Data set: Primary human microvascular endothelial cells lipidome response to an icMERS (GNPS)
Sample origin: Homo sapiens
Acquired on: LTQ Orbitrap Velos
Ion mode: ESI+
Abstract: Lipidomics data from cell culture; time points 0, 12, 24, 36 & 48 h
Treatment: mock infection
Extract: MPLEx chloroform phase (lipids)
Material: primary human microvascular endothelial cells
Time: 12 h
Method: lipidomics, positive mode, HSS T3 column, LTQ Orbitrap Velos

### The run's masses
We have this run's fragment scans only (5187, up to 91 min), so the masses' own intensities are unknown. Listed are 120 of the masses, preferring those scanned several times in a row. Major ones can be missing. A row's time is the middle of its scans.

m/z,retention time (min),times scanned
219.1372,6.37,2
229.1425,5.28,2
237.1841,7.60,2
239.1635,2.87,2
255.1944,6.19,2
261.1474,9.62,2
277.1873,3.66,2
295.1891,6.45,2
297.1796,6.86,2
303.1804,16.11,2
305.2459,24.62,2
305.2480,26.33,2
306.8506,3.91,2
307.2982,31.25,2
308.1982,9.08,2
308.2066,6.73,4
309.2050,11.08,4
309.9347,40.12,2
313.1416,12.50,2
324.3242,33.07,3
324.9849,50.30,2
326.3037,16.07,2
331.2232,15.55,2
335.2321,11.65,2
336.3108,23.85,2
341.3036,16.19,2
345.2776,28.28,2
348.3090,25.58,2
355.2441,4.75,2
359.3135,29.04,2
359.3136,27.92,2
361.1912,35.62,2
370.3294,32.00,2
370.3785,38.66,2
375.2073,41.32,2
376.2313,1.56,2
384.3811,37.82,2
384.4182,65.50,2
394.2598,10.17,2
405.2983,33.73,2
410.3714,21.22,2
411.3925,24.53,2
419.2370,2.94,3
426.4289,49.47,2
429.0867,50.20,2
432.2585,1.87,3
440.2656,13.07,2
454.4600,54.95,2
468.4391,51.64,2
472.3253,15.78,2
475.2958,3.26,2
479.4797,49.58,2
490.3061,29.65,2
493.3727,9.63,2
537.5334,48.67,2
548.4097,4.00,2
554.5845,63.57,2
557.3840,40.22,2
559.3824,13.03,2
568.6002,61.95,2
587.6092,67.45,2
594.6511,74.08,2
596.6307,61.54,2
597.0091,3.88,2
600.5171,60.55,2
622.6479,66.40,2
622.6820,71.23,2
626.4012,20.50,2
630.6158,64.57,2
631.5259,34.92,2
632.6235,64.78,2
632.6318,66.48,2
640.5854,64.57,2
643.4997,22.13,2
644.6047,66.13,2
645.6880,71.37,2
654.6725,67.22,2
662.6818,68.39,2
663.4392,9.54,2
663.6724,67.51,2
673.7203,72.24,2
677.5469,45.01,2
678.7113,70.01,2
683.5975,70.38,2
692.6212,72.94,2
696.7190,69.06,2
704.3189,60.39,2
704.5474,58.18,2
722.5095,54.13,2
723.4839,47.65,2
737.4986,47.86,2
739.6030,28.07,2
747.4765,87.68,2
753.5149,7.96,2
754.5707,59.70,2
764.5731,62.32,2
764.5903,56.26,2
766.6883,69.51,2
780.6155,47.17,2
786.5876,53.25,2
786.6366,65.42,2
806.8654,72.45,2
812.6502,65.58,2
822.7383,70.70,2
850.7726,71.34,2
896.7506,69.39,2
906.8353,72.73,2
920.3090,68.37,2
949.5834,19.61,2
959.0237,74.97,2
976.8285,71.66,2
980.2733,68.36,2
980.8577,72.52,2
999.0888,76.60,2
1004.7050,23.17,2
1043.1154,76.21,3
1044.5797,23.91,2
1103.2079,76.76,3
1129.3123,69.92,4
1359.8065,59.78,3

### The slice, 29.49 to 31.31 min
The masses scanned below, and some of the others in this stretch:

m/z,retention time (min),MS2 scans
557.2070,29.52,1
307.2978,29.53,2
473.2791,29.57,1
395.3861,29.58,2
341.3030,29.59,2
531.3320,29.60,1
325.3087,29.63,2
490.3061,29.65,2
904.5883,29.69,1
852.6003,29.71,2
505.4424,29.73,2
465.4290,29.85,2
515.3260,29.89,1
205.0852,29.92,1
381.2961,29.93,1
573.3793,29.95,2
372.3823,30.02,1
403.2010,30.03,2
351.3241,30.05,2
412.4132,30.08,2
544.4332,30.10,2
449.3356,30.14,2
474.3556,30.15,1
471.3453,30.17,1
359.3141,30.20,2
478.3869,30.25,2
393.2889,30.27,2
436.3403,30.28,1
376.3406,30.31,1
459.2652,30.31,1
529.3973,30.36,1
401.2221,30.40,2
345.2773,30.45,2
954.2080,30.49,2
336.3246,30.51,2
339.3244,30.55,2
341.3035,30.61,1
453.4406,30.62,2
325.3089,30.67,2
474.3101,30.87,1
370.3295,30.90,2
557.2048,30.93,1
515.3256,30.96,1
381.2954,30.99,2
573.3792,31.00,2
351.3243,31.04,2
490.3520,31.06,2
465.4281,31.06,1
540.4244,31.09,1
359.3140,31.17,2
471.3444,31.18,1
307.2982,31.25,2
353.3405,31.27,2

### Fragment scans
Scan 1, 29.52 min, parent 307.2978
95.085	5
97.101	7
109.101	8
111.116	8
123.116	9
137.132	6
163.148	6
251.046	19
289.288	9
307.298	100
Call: The ion is C21H39O+. (p = 1.00).
Annotated peaks:
95.085: C7H11+
97.101: C7H13+
109.101: C8H13+
111.116: C8H15+
123.116: C9H15+
137.132: C10H17+
163.148: C12H19+
289.288: C21H37+ (loss of H2O)
307.298: C21H39O+ (precursor)

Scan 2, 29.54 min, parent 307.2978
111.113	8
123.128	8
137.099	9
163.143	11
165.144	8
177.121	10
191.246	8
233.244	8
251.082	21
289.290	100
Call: The ion is C21H39O+. This scan alone may not settle the call.

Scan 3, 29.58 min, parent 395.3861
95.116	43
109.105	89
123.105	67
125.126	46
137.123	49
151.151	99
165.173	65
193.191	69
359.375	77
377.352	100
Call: The ion is C26H51O2+. This scan alone may not settle the call. Much of the strong signal is not assigned to this ion.

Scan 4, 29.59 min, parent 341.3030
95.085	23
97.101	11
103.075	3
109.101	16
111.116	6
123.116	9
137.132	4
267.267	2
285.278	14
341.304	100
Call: Likely the lipid MG 18:0 (C21H42O4, [M+H-H2O]+). (p = 0.81).
Annotated peaks:
95.085: C7H11+
97.101: C7H13+
103.075: C5H11O2+
109.101: C8H13+
111.116: C8H15+
123.116: C9H15+
137.132: C10H17+
267.267: C18H35O+ (loss of C3H6O2)
285.278: C18H37O2+ (loss of C3H4O)
341.304: C21H41O3+ (precursor)

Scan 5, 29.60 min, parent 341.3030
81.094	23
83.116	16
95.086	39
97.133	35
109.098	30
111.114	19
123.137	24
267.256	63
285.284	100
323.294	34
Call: Tentative composition C21H41O3+.

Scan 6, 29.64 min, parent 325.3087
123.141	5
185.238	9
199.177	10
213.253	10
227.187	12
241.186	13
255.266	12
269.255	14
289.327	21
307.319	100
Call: The ion is C21H41O2+. This scan alone may not settle the call. Much of the strong signal is not assigned to this ion.

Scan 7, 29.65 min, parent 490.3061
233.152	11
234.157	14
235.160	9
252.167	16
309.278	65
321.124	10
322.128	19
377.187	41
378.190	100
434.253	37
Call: Tentative composition C28H45NO4P+. This ion alone may not settle the call.

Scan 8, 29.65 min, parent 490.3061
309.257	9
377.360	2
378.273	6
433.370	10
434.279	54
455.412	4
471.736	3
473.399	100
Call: Tentative composition C28H45NO4P+. This ion alone may not settle the call. Much of the strong signal is not assigned to this ion.

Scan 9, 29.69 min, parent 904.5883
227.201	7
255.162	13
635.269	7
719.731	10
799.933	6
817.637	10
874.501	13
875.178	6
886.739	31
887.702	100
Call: Tentative composition C47H87NO13P+. Much of the strong signal is not assigned to this ion.

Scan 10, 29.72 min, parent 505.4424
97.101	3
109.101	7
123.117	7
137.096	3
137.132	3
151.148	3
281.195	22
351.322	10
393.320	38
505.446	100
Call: Low-mass fragments fit 151.148 C11H19+, 137.132 C10H17+, 137.096 C9H13O+, 123.117 C9H15+, 109.101 C8H13+, 97.101 C7H13+. Tentative formulas, best first: C29H61O6+ 0.22. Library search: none.

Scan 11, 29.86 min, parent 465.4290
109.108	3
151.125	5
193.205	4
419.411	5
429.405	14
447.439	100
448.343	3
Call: The ion is C30H57O3+. This scan alone may not settle the call. Much of the strong signal is not assigned to this ion.

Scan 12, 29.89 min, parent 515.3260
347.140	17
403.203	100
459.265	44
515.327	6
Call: Ion C31H48O4P+, likely [M+H]+ of C31H47O4P; structure open. (p = 0.85).
Annotated peaks:
347.140: C19H24O4P+
403.203: C23H32O4P+
459.265: C27H40O4P+ (loss of C4H8)
515.327: C31H48O4P+ (precursor)

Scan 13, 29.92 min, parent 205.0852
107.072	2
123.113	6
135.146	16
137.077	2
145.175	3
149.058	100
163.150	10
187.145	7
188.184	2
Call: Tentative composition C12H13O3+. This scan alone may not settle the call. (p = 0.70).
Annotated peaks:
149.058: C9H9O2+ (loss of C3H4O)

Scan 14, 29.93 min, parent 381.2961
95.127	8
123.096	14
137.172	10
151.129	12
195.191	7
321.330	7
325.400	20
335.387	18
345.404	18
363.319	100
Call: Tentative composition C21H42NaO4+. This scan alone may not settle the call.

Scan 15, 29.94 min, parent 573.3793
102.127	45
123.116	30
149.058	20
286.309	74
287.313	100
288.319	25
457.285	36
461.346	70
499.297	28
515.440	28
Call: Low-mass fragments fit 123.116 C9H15+, 102.127 C6H16N+. Formula: undetermined. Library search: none.

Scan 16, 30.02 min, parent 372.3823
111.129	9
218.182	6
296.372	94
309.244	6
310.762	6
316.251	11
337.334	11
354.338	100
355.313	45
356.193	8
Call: Tentative composition C23H50NO2+.

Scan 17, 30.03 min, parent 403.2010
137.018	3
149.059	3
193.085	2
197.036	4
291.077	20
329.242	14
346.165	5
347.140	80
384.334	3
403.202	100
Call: Tentative composition C23H32O4P+. (p = 0.60).
Annotated peaks:
197.036: C9H10O3P+
291.077: C15H16O4P+
347.140: C19H24O4P+ (loss of C4H8)
403.202: C23H32O4P+ (precursor)
Candidates for C23H31O4P [M+H]+, with the chance of each:
Cc1cc2c(c(C(C)(C)C)c1)OP(=O)(O)Oc1c(cc(C)cc1C(C)(C)C)C2, p=0.16
not listed, p=0.84

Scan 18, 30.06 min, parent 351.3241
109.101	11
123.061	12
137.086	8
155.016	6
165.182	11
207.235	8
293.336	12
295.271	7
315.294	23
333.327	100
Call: The ion is C23H43O2+. This scan alone may not settle the call. Much of the strong signal is not assigned to this ion.

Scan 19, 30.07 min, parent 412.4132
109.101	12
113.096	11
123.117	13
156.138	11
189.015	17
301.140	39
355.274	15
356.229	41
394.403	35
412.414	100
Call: The ion is C26H54NO2+. This scan alone may not settle the call.

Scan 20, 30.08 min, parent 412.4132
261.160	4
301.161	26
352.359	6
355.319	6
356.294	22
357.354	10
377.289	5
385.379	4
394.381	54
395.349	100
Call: The ion is C26H54NO2+. This scan alone may not settle the call. Much of the strong signal is not assigned to this ion.

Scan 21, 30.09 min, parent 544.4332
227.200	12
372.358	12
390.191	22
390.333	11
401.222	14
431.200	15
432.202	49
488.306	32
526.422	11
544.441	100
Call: Precursor loses H2O to 526.422. Formula: undetermined. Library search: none.

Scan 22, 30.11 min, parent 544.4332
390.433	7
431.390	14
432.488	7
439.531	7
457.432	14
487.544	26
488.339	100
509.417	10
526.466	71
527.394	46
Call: Tentative composition C34H58NO4+. This scan alone may not settle the call. Much of the strong signal is not assigned to this ion.

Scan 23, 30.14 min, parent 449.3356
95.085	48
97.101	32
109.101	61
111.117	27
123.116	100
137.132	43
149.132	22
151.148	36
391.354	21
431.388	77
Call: Low-mass fragments fit 151.148 C11H19+, 149.132 C11H17+, 137.132 C10H17+, 123.116 C9H15+, 111.117 C8H15+, 109.101 C8H13+, 97.101 C7H13+, 95.085 C7H11+. Formula: undetermined. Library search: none.

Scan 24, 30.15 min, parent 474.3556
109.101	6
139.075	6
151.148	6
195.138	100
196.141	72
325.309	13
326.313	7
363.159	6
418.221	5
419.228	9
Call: Tentative composition C29H48NO4+. This scan alone may not settle the call. (p = 0.77).
Annotated peaks:
109.101: C8H13+
139.075: C8H11O2+
151.148: C11H19+
195.138: C12H19O2+
325.309: C21H41O2+

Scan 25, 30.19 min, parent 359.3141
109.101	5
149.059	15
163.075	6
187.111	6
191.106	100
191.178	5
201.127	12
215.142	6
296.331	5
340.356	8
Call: Tentative composition C21H43O4+. This scan alone may not settle the call.

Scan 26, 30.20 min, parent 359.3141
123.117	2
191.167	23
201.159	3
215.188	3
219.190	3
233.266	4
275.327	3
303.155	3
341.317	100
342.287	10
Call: Tentative composition C21H43O4+. This scan alone may not settle the call. Much of the strong signal is not assigned to this ion.

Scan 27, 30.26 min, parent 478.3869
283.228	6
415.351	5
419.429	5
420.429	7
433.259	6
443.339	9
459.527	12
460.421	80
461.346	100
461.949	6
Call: Tentative composition C29H52NO4+.

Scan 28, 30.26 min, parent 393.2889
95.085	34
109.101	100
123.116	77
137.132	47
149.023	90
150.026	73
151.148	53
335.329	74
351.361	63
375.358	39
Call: Low-mass fragments fit 151.148 C11H19+, 137.132 C10H17+, 123.116 C9H15+, 109.101 C8H13+, 95.085 C7H11+. Formula: undetermined. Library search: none.

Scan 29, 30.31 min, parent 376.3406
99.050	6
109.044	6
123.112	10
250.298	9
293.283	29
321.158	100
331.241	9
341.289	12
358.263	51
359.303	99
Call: Tentative composition C21H46NO4+.

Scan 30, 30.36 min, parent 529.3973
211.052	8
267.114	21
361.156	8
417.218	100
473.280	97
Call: Tentative composition C32H53N2O4+. This ion alone may not settle the call. Much of the strong signal is not assigned to this ion.

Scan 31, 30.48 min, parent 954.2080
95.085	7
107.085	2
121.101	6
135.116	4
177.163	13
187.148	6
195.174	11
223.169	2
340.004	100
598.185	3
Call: Low-mass fragments fit 121.101 C9H13+, 95.085 C7H11+. Formula: undetermined. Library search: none.

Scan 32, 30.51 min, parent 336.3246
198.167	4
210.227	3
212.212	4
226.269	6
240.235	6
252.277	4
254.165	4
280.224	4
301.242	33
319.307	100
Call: The ion is C22H42NO+. This scan alone may not settle the call. Much of the strong signal is not assigned to this ion.

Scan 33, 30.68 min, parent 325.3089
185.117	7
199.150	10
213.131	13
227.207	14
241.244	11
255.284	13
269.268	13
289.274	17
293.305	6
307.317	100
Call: The ion is C21H41O2+. This scan alone may not settle the call. Much of the strong signal is not assigned to this ion.

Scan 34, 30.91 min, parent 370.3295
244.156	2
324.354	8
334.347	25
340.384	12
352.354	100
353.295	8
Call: Tentative composition C22H44NO3+. Much of the strong signal is not assigned to this ion.

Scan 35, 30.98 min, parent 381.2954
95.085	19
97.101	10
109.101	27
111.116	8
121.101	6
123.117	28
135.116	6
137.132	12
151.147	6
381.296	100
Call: Tentative composition C21H42NaO4+. (p = 0.78).
Annotated peaks:
95.085: C7H11+
97.101: C7H13+
109.101: C8H13+
111.116: C8H15+
121.101: C9H13+
123.117: C9H15+
135.116: C10H15+
137.132: C10H17+
151.147: C11H19+
381.296: C21H42NaO4+ (precursor)

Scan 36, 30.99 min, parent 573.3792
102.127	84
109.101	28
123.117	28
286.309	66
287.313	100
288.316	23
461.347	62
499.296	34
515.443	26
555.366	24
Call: Low-mass fragments fit 123.117 C9H15+, 109.101 C8H13+, 102.127 C6H16N+. Formula: undetermined. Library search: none.

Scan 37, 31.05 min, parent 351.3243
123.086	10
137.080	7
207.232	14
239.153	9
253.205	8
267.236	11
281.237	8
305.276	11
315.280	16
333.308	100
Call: The ion is C23H43O2+. This scan alone may not settle the call. Much of the strong signal is not assigned to this ion.

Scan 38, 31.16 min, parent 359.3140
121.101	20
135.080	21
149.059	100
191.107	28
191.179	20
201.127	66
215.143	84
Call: Tentative composition C21H43O4+.

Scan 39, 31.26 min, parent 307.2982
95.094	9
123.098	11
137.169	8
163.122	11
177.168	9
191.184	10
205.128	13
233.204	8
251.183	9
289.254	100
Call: The ion is C21H39O+. This scan alone may not settle the call. Much of the strong signal is not assigned to this ion.

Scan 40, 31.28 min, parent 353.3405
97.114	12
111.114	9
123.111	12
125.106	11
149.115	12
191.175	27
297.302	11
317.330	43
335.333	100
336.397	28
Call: Tentative composition C23H45O2+.

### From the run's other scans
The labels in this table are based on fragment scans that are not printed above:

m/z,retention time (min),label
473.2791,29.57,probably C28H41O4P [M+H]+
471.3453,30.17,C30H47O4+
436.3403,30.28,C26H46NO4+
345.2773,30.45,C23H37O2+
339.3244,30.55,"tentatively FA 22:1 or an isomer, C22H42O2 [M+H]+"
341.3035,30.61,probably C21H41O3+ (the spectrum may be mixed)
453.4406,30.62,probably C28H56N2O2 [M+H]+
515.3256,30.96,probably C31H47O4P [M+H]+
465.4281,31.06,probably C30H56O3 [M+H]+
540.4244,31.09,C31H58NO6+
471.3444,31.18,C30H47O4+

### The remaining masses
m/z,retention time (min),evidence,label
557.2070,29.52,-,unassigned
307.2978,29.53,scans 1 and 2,C21H39O+
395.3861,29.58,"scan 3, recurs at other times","probably C26H51O2+ (the spectrum may be mixed) (perhaps background, or a peak's tail)"
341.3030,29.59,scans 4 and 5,"likely MG 18:0, C21H42O4 [M+H-H2O]+"
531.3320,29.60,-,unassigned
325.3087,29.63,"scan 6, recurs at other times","probably C21H41O2+ (the spectrum may be mixed) (perhaps background, or a peak's tail)"
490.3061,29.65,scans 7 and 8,tentatively C28H45NO4P+
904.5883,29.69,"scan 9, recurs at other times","tentatively C47H87NO13P+ (the spectrum may be mixed) (perhaps background, or a peak's tail)"
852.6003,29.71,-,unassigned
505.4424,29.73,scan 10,unassigned
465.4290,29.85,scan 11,probably C30H57O3+ (the spectrum may be mixed)
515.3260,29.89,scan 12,probably C31H47O4P [M+H]+
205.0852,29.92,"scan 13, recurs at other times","tentatively C12H13O3+ (perhaps background, or a peak's tail)"
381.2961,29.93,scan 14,tentatively C21H42NaO4+
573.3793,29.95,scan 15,unassigned
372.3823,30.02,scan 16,tentatively C23H50NO2+
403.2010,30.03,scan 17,tentatively C23H32O4P+
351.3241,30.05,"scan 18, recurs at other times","probably C23H43O2+ (the spectrum may be mixed) (perhaps background, or a peak's tail)"
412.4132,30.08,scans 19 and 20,probably C26H54NO2+
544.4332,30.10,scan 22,tentatively C34H58NO4+ (the spectrum may be mixed)
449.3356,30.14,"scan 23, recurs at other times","unassigned (perhaps background, or a peak's tail)"
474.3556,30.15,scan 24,tentatively C29H48NO4+
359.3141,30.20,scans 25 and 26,tentatively C21H43O4+
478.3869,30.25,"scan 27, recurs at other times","tentatively C29H52NO4+ (perhaps background, or a peak's tail)"
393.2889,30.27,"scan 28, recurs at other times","unassigned (perhaps background, or a peak's tail)"
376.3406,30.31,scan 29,tentatively C21H46NO4+
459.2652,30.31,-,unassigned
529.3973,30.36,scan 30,tentatively C32H53N2O4+ (the spectrum may be mixed)
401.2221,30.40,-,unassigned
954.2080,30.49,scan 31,unassigned
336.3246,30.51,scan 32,probably C22H42NO+ (the spectrum may be mixed)
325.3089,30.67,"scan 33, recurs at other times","probably C21H41O2+ (the spectrum may be mixed) (perhaps background, or a peak's tail)"
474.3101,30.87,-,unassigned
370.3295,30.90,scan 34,tentatively C22H44NO3+ (the spectrum may be mixed)
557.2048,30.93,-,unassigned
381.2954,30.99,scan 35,tentatively C21H42NaO4+
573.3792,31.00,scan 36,unassigned
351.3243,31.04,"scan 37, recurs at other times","probably C23H43O2+ (the spectrum may be mixed) (perhaps background, or a peak's tail)"
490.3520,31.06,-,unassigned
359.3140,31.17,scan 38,tentatively C21H43O4+
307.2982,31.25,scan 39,probably C21H39O+ (the spectrum may be mixed)
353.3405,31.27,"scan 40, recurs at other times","tentatively C23H45O2+ (perhaps background, or a peak's tail)"